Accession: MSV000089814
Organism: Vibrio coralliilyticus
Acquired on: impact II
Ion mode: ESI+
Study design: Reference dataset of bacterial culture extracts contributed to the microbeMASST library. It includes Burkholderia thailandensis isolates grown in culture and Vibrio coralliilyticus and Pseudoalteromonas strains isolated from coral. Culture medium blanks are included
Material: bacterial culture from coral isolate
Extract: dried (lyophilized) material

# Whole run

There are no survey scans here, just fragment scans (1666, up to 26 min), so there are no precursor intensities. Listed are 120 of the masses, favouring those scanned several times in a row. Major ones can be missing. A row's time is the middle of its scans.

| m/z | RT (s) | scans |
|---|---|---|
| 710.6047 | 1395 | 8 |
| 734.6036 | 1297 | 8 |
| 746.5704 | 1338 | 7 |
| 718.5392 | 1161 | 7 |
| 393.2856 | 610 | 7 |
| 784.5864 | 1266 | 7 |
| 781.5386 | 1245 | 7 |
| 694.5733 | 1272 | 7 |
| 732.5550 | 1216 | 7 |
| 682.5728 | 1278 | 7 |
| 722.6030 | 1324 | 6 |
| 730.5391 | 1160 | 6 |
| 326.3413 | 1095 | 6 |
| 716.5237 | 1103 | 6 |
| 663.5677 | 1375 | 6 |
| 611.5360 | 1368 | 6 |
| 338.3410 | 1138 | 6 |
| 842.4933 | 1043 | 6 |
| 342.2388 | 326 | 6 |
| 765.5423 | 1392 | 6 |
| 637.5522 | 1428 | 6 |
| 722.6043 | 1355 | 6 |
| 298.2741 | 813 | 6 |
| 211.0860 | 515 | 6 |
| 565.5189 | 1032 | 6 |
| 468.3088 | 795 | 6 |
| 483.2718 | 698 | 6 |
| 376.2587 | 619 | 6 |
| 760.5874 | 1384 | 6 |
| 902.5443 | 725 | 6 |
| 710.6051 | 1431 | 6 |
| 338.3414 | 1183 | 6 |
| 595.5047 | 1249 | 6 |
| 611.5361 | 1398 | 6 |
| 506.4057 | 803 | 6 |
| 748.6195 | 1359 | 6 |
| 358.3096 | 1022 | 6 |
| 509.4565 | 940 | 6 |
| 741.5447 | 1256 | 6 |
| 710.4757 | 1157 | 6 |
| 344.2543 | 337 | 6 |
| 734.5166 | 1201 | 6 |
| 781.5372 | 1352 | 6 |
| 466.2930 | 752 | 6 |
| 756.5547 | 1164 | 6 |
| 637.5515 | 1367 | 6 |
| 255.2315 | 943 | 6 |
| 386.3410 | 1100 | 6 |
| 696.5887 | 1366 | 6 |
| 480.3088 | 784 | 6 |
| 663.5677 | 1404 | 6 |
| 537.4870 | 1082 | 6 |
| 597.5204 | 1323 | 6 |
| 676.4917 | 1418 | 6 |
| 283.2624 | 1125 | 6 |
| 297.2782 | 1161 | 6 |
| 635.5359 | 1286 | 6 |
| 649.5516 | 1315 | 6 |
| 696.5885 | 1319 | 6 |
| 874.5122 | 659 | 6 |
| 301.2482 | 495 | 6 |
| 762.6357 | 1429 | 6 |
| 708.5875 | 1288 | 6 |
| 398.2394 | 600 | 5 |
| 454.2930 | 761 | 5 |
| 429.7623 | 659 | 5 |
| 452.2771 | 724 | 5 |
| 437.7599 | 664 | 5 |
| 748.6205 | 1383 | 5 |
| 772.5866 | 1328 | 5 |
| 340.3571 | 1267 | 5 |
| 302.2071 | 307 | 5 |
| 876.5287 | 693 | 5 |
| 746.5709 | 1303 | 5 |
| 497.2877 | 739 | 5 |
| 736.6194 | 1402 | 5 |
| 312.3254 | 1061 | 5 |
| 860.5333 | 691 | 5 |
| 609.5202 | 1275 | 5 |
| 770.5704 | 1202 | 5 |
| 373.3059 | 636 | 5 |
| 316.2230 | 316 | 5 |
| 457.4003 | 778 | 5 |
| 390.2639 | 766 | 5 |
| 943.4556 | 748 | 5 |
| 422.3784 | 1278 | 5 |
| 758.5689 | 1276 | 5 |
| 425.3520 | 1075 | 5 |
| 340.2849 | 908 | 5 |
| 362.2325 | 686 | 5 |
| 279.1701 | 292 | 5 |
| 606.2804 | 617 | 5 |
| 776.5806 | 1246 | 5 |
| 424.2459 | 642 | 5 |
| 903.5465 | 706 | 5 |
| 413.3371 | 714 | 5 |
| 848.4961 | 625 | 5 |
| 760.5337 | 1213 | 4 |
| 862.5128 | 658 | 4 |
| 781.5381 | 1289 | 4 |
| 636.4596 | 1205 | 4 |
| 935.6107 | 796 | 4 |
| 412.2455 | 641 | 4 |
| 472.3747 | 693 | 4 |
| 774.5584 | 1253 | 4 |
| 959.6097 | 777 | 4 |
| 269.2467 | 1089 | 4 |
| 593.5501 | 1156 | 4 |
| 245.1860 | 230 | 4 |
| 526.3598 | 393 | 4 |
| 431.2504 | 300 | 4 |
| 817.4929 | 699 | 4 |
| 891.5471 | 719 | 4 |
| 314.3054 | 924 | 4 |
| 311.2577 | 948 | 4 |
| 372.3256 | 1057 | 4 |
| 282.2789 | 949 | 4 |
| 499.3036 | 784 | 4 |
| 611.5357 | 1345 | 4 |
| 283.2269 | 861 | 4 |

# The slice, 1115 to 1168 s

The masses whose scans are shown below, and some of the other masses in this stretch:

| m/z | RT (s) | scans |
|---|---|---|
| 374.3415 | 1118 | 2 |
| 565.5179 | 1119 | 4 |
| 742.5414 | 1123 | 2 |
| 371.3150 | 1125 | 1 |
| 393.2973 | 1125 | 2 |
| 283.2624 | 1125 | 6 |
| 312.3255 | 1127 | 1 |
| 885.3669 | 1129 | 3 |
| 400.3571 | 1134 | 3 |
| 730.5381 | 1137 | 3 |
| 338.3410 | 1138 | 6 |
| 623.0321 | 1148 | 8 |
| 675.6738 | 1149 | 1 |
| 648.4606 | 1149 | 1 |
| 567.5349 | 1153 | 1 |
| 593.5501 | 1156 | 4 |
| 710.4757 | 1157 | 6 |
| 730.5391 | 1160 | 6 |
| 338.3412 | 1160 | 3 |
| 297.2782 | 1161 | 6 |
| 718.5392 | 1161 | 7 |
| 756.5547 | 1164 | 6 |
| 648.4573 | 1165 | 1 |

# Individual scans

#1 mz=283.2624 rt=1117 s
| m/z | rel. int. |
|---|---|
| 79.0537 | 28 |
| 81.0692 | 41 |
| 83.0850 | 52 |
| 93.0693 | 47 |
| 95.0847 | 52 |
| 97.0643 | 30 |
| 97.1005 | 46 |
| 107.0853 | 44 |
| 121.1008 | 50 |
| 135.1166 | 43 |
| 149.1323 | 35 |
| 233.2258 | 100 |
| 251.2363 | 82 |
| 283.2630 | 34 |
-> The ion is C18H35O2+. Likely class: Fatty Acyls.
Peak formulas, by exact mass: m/z 283.2630 C18H35O2+ precursor; m/z 251.2363 C17H31O+ (loss of CH4O); m/z 233.2258 C17H29+; m/z 149.1323 C11H17+; m/z 135.1166 C10H15+; m/z 121.1008 C9H13+; m/z 107.0853 C8H11+; m/z 97.1005 C7H13+ (loss of C11H22O2); m/z 97.0643 C6H9O+ (loss of C12H26O); m/z 95.0847 C7H11+ (loss of C11H24O2); m/z 93.0693 C7H9+; m/z 83.0850 C6H11+; m/z 81.0692 C6H9+; m/z 79.0537 C6H7+

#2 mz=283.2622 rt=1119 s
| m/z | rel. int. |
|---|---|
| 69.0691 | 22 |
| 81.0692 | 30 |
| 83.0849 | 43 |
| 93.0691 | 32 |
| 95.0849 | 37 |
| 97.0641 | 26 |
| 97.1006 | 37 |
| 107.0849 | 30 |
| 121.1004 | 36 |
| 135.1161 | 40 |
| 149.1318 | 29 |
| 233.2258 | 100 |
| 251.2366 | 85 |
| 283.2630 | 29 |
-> The ion is C18H35O2+. Likely class: Fatty Acyls.
Peak formulas, by exact mass: m/z 283.2630 C18H35O2+ precursor; m/z 251.2366 C17H31O+ (loss of CH4O); m/z 233.2258 C17H29+; m/z 149.1318 C11H17+; m/z 135.1161 C10H15+; m/z 121.1004 C9H13+; m/z 107.0849 C8H11+; m/z 97.1006 C7H13+ (loss of C11H22O2); m/z 97.0641 C6H9O+ (loss of C12H26O); m/z 95.0849 C7H11+ (loss of C11H24O2); m/z 93.0691 C7H9+; m/z 83.0849 C6H11+; m/z 81.0692 C6H9+; m/z 69.0691 C5H9+

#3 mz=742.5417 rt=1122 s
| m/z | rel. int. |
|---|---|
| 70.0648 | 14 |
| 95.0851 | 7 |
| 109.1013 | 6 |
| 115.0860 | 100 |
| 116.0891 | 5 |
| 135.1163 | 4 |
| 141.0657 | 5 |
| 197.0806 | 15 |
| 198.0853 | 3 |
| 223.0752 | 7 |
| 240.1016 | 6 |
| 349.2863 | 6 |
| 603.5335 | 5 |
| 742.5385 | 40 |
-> Fragments with one fitting formula: 115.0860 C5H11N2O+, 109.1013 C8H13+, 95.0851 C7H11+, 70.0648 C4H8N+.

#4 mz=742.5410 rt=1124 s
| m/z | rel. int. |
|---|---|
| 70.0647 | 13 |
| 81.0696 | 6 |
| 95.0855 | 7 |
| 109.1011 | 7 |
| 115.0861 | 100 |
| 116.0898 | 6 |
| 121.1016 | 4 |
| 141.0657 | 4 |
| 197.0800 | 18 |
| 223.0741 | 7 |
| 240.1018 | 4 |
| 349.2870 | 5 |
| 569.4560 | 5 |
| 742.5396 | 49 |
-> Fragments with one fitting formula: 115.0861 C5H11N2O+, 109.1011 C8H13+, 95.0855 C7H11+, 81.0696 C6H9+, 70.0647 C4H8N+.

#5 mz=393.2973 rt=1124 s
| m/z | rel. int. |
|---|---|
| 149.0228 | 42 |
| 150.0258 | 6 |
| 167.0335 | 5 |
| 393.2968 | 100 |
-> C22H42NaO4+; most likely C22H42O4 as [M+Na]+. No structure assigned.

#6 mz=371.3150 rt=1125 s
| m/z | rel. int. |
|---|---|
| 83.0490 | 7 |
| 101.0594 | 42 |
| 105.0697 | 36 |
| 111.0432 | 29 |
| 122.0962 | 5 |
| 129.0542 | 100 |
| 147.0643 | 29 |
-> Comes out with scan 5, and the two masses fit one molecule, C22H42O4, as [M+Na]+ there and [M+H]+ here. [M+H]+ of C22H42O4; best candidate, uncertain: Di(2-ethylhexyl) adipate, CCCCC(CC)COC(=O)CCCCC(=O)OCC(CC)CCCC. Likely class: Fatty Acyls.
Possible structures for C22H42O4 [M+H]+ (probability): Di(2-ethylhexyl) adipate, CCCCC(CC)COC(=O)CCCCC(=O)OCC(CC)CCCC: 0.69; bis(2,2,4-trimethylpentyl) hexanedioate, CC(C)CC(C)(C)COC(=O)CCCCC(=O)OCC(C)(C)CC(C)C: 0.05; Dioctyl adipate, CCCCCCCCOC(=O)CCCCC(=O)OCCCCCCCC: 0.04; none of these: 0.22
Peak formulas, by exact mass: m/z 147.0643 C6H11O4+; m/z 129.0542 C6H9O3+; m/z 111.0432 C6H7O2+; m/z 105.0697 C8H9+; m/z 101.0594 C5H9O2+; m/z 83.0490 C5H7O+

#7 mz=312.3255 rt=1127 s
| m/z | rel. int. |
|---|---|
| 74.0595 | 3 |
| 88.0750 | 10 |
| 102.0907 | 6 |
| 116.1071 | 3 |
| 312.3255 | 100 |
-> C20H42NO+; most likely C20H41NO as [M+H]+. No structure assigned. Likely class: Fatty Acyls.
Possible structures for C20H41NO [M+H]+ (probability): Icosanamide, CCCCCCCCCCCCCCCCCCCC(N)=O: 0.50; 3,7,11,15-tetramethylhexadecanamide, CC(C)CCCC(C)CCCC(C)CCCC(C)CC(N)=O: 0.04; none of these: 0.46
Peak formulas, by exact mass: m/z 312.3255 C20H42NO+ precursor; m/z 116.1071 C6H14NO+ (loss of C14H28); m/z 102.0907 C5H12NO+; m/z 88.0750 C4H10NO+; m/z 74.0595 C3H8NO+

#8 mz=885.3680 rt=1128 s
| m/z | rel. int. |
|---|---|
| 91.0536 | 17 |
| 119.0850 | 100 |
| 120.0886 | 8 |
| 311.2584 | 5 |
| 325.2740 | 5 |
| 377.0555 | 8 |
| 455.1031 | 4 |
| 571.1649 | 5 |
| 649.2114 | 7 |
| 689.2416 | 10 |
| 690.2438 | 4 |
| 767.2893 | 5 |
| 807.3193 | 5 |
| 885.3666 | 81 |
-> Fragments with one fitting formula: 119.0850 C9H11+, 91.0536 C7H7+.

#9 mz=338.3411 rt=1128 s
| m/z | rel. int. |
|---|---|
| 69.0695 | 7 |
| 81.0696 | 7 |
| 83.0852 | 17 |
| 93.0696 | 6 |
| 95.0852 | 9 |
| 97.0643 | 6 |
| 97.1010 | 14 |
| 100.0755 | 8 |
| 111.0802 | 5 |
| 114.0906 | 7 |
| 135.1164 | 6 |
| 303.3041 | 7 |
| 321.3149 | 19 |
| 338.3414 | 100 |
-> C22H44NO+; most likely C22H43NO as [M+H]+. No structure assigned. Likely class: Fatty Acyls.
Peak formulas, by exact mass: m/z 338.3414 C22H44NO+ precursor; m/z 321.3149 C22H41O+ (loss of NH3); m/z 303.3041 C22H39+ (loss of H2O + NH3); m/z 135.1164 C10H15+; m/z 114.0906 C6H12NO+; m/z 111.0802 C7H11O+; m/z 100.0755 C5H10NO+; m/z 97.1010 C7H13+; m/z 97.0643 C6H9O+; m/z 95.0852 C7H11+; m/z 93.0696 C7H9+; m/z 83.0852 C6H11+; m/z 81.0696 C6H9+; m/z 69.0695 C5H9+

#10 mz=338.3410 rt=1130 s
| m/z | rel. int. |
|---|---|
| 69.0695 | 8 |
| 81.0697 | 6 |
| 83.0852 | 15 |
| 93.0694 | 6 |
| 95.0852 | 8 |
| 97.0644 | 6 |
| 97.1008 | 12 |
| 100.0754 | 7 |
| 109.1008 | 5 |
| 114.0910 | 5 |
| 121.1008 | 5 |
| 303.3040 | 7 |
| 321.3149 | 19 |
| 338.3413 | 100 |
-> The ion is C22H44NO+. Likely class: Fatty Acyls.
Peak formulas, by exact mass: m/z 338.3413 C22H44NO+ precursor; m/z 321.3149 C22H41O+ (loss of NH3); m/z 303.3040 C22H39+ (loss of H2O + NH3); m/z 121.1008 C9H13+; m/z 114.0910 C6H12NO+; m/z 109.1008 C8H13+; m/z 100.0754 C5H10NO+; m/z 97.1008 C7H13+; m/z 97.0644 C6H9O+; m/z 95.0852 C7H11+; m/z 93.0694 C7H9+; m/z 83.0852 C6H11+; m/z 81.0697 C6H9+; m/z 69.0695 C5H9+

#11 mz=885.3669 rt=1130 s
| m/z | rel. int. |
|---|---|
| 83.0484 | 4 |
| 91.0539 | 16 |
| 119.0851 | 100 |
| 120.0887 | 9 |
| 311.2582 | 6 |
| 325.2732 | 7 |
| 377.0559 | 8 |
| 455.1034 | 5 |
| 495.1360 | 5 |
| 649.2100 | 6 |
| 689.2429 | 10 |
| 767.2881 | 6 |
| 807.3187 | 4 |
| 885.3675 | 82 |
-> Fragments with one fitting formula: 119.0851 C9H11+, 91.0539 C7H7+.

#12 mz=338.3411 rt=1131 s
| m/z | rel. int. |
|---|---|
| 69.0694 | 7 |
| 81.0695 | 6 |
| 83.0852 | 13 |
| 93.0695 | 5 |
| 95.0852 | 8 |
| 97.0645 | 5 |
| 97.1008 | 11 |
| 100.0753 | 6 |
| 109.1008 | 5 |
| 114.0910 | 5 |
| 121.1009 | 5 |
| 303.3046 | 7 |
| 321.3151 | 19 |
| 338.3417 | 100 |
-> The ion is C22H44NO+. Likely class: Fatty Acyls.
Peak formulas, by exact mass: m/z 338.3417 C22H44NO+ precursor; m/z 321.3151 C22H41O+ (loss of NH3); m/z 303.3046 C22H39+ (loss of H2O + NH3); m/z 121.1009 C9H13+; m/z 114.0910 C6H12NO+; m/z 109.1008 C8H13+; m/z 100.0753 C5H10NO+; m/z 97.1008 C7H13+; m/z 97.0645 C6H9O+; m/z 95.0852 C7H11+; m/z 93.0695 C7H9+; m/z 83.0852 C6H11+; m/z 81.0695 C6H9+; m/z 69.0694 C5H9+

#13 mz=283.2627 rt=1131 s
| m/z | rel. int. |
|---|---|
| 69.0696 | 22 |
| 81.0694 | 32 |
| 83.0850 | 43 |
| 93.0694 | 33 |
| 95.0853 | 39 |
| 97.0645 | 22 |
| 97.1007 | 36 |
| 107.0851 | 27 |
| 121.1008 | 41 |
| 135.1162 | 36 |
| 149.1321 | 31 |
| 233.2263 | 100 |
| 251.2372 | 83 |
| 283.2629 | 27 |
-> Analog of FA 15:1 methyl ester; mass difference +28.0313, +C2H4. Formula C18H34O2, [M+H]+. Suggests C2H4 more (chain two carbons longer, or two methyls). The formula is firmer than the structure.
Peak formulas, by exact mass: m/z 283.2629 C18H35O2+ precursor; m/z 251.2372 C17H31O+ (loss of CH4O); m/z 233.2263 C17H29+; m/z 149.1321 C11H17+; m/z 135.1162 C10H15+; m/z 121.1008 C9H13+; m/z 107.0851 C8H11+; m/z 97.1007 C7H13+ (loss of C11H22O2); m/z 97.0645 C6H9O+ (loss of C12H26O); m/z 95.0853 C7H11+ (loss of C11H24O2); m/z 93.0694 C7H9+; m/z 83.0850 C6H11+; m/z 81.0694 C6H9+

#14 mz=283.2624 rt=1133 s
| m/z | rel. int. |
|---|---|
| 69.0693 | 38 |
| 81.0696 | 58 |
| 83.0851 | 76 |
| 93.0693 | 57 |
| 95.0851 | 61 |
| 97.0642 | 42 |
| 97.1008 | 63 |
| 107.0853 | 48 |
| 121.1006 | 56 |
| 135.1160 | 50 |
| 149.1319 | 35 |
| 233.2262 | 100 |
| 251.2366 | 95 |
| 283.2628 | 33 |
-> Neutral losses: CH4O to 251.2366. Fragments with one fitting formula: 97.1008 C7H13+, 95.0851 C7H11+, 83.0851 C6H11+, 81.0696 C6H9+, 69.0693 C5H9+.

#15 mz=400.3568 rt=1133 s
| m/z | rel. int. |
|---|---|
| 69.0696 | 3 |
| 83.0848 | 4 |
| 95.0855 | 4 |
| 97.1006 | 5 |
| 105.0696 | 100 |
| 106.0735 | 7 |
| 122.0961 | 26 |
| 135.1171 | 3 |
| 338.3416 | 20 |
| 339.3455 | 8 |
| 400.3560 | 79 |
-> C27H46NO+; most likely C27H45NO as [M+H]+. No structure assigned.
Peak formulas, by exact mass: m/z 400.3560 C27H46NO+ precursor; m/z 122.0961 C8H12N+; m/z 105.0696 C8H9+; m/z 97.1006 C7H13+; m/z 95.0855 C7H11+

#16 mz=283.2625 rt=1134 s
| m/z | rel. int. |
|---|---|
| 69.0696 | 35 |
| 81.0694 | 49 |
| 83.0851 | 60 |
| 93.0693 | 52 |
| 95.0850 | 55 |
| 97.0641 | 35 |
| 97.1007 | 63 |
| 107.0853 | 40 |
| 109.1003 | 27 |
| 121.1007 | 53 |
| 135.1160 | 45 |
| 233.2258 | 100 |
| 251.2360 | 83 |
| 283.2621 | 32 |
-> Neutral losses: CH4O to 251.2360. Fragments with one fitting formula: 109.1003 C8H13+, 97.1007 C7H13+, 95.0850 C7H11+, 83.0851 C6H11+, 81.0694 C6H9+, 69.0696 C5H9+.

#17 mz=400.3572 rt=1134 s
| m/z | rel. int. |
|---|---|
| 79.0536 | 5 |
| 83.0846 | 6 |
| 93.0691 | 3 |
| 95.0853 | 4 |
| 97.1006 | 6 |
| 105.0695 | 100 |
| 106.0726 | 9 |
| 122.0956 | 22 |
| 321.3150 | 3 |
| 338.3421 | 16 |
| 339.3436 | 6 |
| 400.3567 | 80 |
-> C27H46NO+; most likely C27H45NO as [M+H]+. No structure assigned.
Peak formulas, by exact mass: m/z 400.3567 C27H46NO+ precursor; m/z 122.0956 C8H12N+; m/z 105.0695 C8H9+; m/z 97.1006 C7H13+; m/z 95.0853 C7H11+; m/z 83.0846 C6H11+; m/z 79.0536 C6H7+

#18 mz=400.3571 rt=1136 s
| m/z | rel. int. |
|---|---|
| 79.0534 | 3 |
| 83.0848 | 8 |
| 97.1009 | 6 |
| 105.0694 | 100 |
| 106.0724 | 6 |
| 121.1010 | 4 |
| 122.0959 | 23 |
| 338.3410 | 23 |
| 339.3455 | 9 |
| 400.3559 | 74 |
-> C27H46NO+; most likely C27H45NO as [M+H]+. No structure assigned.
Peak formulas, by exact mass: m/z 400.3559 C27H46NO+ precursor; m/z 122.0959 C8H12N+; m/z 105.0694 C8H9+; m/z 97.1009 C7H13+; m/z 83.0848 C6H11+

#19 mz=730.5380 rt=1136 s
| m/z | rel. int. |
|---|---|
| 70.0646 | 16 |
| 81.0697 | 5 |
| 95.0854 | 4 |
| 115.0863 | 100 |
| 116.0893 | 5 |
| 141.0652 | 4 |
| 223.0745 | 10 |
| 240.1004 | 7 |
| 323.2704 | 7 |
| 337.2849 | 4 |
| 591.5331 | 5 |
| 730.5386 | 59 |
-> Fragments with one fitting formula: 115.0863 C5H11N2O+, 70.0646 C4H8N+.

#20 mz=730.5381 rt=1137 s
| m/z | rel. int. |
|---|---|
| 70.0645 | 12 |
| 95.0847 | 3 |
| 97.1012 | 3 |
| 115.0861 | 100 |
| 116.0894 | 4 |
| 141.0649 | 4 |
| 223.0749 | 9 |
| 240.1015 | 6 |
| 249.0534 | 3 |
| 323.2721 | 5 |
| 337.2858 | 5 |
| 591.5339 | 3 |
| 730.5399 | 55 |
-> Fragments with one fitting formula: 115.0861 C5H11N2O+, 70.0645 C4H8N+.

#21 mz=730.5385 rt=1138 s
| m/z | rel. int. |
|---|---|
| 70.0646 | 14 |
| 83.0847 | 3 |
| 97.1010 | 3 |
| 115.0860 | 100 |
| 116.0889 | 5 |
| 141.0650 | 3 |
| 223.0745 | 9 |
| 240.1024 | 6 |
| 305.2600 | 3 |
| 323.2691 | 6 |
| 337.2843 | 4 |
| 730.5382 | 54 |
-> Fragments with one fitting formula: 115.0860 C5H11N2O+, 70.0646 C4H8N+.

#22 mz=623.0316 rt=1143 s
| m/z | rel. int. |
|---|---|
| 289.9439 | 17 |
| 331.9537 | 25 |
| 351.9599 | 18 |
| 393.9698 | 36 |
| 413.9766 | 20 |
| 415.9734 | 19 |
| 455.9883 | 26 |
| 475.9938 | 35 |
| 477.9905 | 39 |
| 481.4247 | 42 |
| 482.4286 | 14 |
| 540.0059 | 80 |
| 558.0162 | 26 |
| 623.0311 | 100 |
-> No confident match or formula.

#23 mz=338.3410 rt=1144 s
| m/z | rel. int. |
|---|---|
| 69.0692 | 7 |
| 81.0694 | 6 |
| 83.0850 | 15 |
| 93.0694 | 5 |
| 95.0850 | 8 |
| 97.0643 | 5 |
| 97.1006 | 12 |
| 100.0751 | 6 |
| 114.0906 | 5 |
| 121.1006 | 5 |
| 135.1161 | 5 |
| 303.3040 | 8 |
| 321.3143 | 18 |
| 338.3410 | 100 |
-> C22H44NO+; most likely C22H43NO as [M+H]+. No structure assigned. Likely class: Fatty Acyls.
Peak formulas, by exact mass: m/z 338.3410 C22H44NO+ precursor; m/z 321.3143 C22H41O+ (loss of NH3); m/z 303.3040 C22H39+ (loss of H2O + NH3); m/z 135.1161 C10H15+; m/z 121.1006 C9H13+; m/z 114.0906 C6H12NO+; m/z 100.0751 C5H10NO+; m/z 97.1006 C7H13+; m/z 97.0643 C6H9O+; m/z 95.0850 C7H11+; m/z 93.0694 C7H9+; m/z 83.0850 C6H11+; m/z 81.0694 C6H9+; m/z 69.0692 C5H9+

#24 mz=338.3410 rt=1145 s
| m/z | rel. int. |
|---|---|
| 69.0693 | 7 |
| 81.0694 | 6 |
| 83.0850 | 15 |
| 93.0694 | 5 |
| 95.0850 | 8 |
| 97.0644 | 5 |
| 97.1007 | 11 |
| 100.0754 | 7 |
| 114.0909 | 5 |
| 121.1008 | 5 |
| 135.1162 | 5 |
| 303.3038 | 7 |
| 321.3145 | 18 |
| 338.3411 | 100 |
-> The ion is C22H44NO+. Likely class: Fatty Acyls.
Peak formulas, by exact mass: m/z 338.3411 C22H44NO+ precursor; m/z 321.3145 C22H41O+ (loss of NH3); m/z 303.3038 C22H39+ (loss of H2O + NH3); m/z 135.1162 C10H15+; m/z 121.1008 C9H13+; m/z 114.0909 C6H12NO+; m/z 100.0754 C5H10NO+; m/z 97.1007 C7H13+; m/z 97.0644 C6H9O+; m/z 95.0850 C7H11+; m/z 93.0694 C7H9+; m/z 83.0850 C6H11+; m/z 81.0694 C6H9+; m/z 69.0693 C5H9+

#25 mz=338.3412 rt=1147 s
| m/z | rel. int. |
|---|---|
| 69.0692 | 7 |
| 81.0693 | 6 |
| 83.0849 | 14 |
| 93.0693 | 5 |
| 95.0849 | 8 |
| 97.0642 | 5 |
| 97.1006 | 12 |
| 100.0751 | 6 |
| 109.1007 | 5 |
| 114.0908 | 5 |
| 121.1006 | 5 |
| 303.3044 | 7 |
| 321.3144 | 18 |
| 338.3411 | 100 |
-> The ion is C22H44NO+. Likely class: Fatty Acyls.
Peak formulas, by exact mass: m/z 338.3411 C22H44NO+ precursor; m/z 321.3144 C22H41O+ (loss of NH3); m/z 303.3044 C22H39+ (loss of H2O + NH3); m/z 121.1006 C9H13+; m/z 114.0908 C6H12NO+; m/z 109.1007 C8H13+; m/z 100.0751 C5H10NO+; m/z 97.1006 C7H13+; m/z 97.0642 C6H9O+; m/z 95.0849 C7H11+; m/z 93.0693 C7H9+; m/z 83.0849 C6H11+; m/z 81.0693 C6H9+; m/z 69.0692 C5H9+

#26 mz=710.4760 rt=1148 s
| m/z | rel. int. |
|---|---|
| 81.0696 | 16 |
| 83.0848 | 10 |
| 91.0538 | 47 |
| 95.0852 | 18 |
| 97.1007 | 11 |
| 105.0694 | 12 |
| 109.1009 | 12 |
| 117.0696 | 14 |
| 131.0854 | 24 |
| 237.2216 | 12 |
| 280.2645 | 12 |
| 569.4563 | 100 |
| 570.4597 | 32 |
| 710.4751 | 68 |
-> [M+H]+ of PE 34:5, C39H68NO8P (rule-based lipid annotation).
Peak formulas, by exact mass: m/z 710.4751 C39H69NO8P+ precursor; m/z 569.4563 C37H61O4+ (loss of C2H8NO4P); m/z 237.2216 C16H29O+; m/z 131.0854 C10H11+; m/z 117.0696 C9H9+; m/z 109.1009 C8H13+; m/z 105.0694 C8H9+; m/z 97.1007 C7H13+; m/z 95.0852 C7H11+; m/z 91.0538 C7H7+; m/z 83.0848 C6H11+; m/z 81.0696 C6H9+

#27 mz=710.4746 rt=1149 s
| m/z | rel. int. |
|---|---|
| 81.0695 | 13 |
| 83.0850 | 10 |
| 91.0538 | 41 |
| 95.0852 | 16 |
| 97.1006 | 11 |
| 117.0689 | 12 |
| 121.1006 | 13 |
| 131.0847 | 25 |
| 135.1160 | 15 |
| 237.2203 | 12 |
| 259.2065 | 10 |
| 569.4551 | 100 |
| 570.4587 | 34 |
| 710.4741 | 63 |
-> PE 34:5, C39H68NO8P, [M+H]+; phosphatidylethanolamine by its class-specific fragments.
Peak formulas, by exact mass: m/z 710.4741 C39H69NO8P+ precursor; m/z 569.4551 C37H61O4+ (loss of C2H8NO4P); m/z 237.2203 C16H29O+; m/z 135.1160 C10H15+; m/z 131.0847 C10H11+; m/z 121.1006 C9H13+; m/z 117.0689 C9H9+; m/z 97.1006 C7H13+; m/z 95.0852 C7H11+; m/z 91.0538 C7H7+; m/z 83.0850 C6H11+; m/z 81.0695 C6H9+

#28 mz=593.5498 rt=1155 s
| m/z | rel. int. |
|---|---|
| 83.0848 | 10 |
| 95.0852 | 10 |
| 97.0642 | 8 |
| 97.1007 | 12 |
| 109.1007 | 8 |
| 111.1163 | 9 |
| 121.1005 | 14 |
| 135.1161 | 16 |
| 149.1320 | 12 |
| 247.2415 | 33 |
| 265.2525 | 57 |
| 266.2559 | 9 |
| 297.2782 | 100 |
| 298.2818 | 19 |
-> The ion is C38H73O4+. Likely class: Fatty Acyls.
Peak formulas, by exact mass: m/z 297.2782 C19H37O2+; m/z 265.2525 C18H33O+; m/z 247.2415 C18H31+; m/z 149.1320 C11H17+; m/z 135.1161 C10H15+; m/z 121.1005 C9H13+; m/z 111.1163 C8H15+; m/z 109.1007 C8H13+; m/z 97.1007 C7H13+; m/z 97.0642 C6H9O+; m/z 95.0852 C7H11+; m/z 83.0848 C6H11+

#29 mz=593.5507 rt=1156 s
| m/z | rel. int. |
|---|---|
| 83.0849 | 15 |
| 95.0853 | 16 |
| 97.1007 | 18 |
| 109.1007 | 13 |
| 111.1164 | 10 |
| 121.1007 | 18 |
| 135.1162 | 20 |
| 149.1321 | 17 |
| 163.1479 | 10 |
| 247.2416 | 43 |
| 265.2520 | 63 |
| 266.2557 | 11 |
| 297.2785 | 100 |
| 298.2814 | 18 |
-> The ion is C38H73O4+. Likely class: Fatty Acyls.
Peak formulas, by exact mass: m/z 297.2785 C19H37O2+; m/z 265.2520 C18H33O+; m/z 247.2416 C18H31+; m/z 163.1479 C12H19+; m/z 149.1321 C11H17+; m/z 135.1162 C10H15+; m/z 121.1007 C9H13+; m/z 111.1164 C8H15+; m/z 109.1007 C8H13+; m/z 97.1007 C7H13+; m/z 95.0853 C7H11+; m/z 83.0849 C6H11+

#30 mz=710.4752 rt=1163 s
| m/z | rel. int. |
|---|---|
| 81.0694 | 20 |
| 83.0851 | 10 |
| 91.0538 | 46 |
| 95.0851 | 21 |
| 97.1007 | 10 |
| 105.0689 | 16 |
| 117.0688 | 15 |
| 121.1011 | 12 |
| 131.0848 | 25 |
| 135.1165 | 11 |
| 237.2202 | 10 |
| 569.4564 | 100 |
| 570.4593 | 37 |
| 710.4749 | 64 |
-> Lipid: PE 34:5 (C39H68NO8P, [M+H]+).
Peak formulas, by exact mass: m/z 710.4749 C39H69NO8P+ precursor; m/z 569.4564 C37H61O4+ (loss of C2H8NO4P); m/z 237.2202 C16H29O+; m/z 135.1165 C10H15+; m/z 131.0848 C10H11+; m/z 121.1011 C9H13+; m/z 117.0688 C9H9+; m/z 105.0689 C8H9+; m/z 97.1007 C7H13+; m/z 95.0851 C7H11+; m/z 91.0538 C7H7+; m/z 83.0851 C6H11+; m/z 81.0694 C6H9+

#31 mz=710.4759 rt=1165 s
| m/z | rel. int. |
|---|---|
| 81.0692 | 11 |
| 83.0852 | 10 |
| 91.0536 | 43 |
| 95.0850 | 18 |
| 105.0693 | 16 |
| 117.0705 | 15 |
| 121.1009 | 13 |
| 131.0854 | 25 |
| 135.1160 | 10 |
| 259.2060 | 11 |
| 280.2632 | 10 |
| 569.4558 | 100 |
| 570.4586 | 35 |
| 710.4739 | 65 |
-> Level 3: PE 34:5 | C39H68NO8P | [M+H]+.
Peak formulas, by exact mass: m/z 710.4739 C39H69NO8P+ precursor; m/z 569.4558 C37H61O4+ (loss of C2H8NO4P); m/z 280.2632 C18H34NO+; m/z 259.2060 C18H27O+; m/z 135.1160 C10H15+; m/z 131.0854 C10H11+; m/z 121.1009 C9H13+; m/z 105.0693 C8H9+; m/z 95.0850 C7H11+; m/z 91.0536 C7H7+; m/z 83.0852 C6H11+; m/z 81.0692 C6H9+

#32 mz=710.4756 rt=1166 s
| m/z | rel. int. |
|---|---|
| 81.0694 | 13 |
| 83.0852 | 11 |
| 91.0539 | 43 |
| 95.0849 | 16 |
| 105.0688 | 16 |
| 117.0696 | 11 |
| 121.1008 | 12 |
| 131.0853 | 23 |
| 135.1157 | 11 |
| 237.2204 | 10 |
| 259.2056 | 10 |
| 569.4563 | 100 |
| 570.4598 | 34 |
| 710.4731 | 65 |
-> Fragments are those of a phosphatidylethanolamine. Mass fits PE 34:5, C39H68NO8P, as [M+H]+. Sum composition; the individual chains are not resolved.
Peak formulas, by exact mass: m/z 710.4731 C39H69NO8P+ precursor; m/z 569.4563 C37H61O4+ (loss of C2H8NO4P); m/z 259.2056 C18H27O+; m/z 237.2204 C16H29O+; m/z 135.1157 C10H15+; m/z 131.0853 C10H11+; m/z 121.1008 C9H13+; m/z 117.0696 C9H9+; m/z 105.0688 C8H9+; m/z 95.0849 C7H11+; m/z 91.0539 C7H7+; m/z 83.0852 C6H11+; m/z 81.0694 C6H9+

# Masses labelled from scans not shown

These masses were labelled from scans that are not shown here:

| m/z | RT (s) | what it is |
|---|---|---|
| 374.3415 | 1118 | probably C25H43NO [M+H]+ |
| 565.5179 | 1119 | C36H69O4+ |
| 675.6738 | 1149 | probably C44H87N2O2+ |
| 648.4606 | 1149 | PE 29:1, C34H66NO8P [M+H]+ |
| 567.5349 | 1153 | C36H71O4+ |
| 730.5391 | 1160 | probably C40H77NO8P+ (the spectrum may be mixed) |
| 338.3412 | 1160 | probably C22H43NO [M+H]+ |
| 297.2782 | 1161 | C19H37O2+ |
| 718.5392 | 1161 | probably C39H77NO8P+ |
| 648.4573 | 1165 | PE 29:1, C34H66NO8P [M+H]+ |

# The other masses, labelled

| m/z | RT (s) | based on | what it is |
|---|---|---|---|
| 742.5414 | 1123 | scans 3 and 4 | unassigned |
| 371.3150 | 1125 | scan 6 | tentatively Di(2-ethylhexyl) adipate, C22H42O4 [M+H]+, usually a lab contaminant |
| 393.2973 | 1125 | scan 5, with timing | probably [M+Na]+ of the molecule that gives 371.3150 (tentatively Di(2-ethylhexyl) adipate), usually a lab contaminant |
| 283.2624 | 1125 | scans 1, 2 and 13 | probably C18H34O2 [M+H]+ |
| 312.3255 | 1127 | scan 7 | probably C20H41NO [M+H]+ |
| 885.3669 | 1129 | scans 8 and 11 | unassigned |
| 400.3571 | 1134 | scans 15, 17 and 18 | probably C27H45NO [M+H]+ |
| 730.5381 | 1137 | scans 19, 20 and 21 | unassigned |
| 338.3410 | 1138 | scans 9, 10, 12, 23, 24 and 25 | probably C22H43NO [M+H]+ |
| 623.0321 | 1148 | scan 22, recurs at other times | unassigned (perhaps background, or a peak's tail) |
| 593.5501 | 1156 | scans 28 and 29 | C38H73O4+ |
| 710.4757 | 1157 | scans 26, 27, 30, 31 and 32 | PE 34:5, C39H68NO8P [M+H]+ |
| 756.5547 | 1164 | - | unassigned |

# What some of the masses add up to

- At 1125 s, 2 masses probably come from one molecule, tentatively Di(2-ethylhexyl) adipate (C22H42O4), usually a lab contaminant: 371.3150 [M+H]+ and 393.2973 [M+Na]+.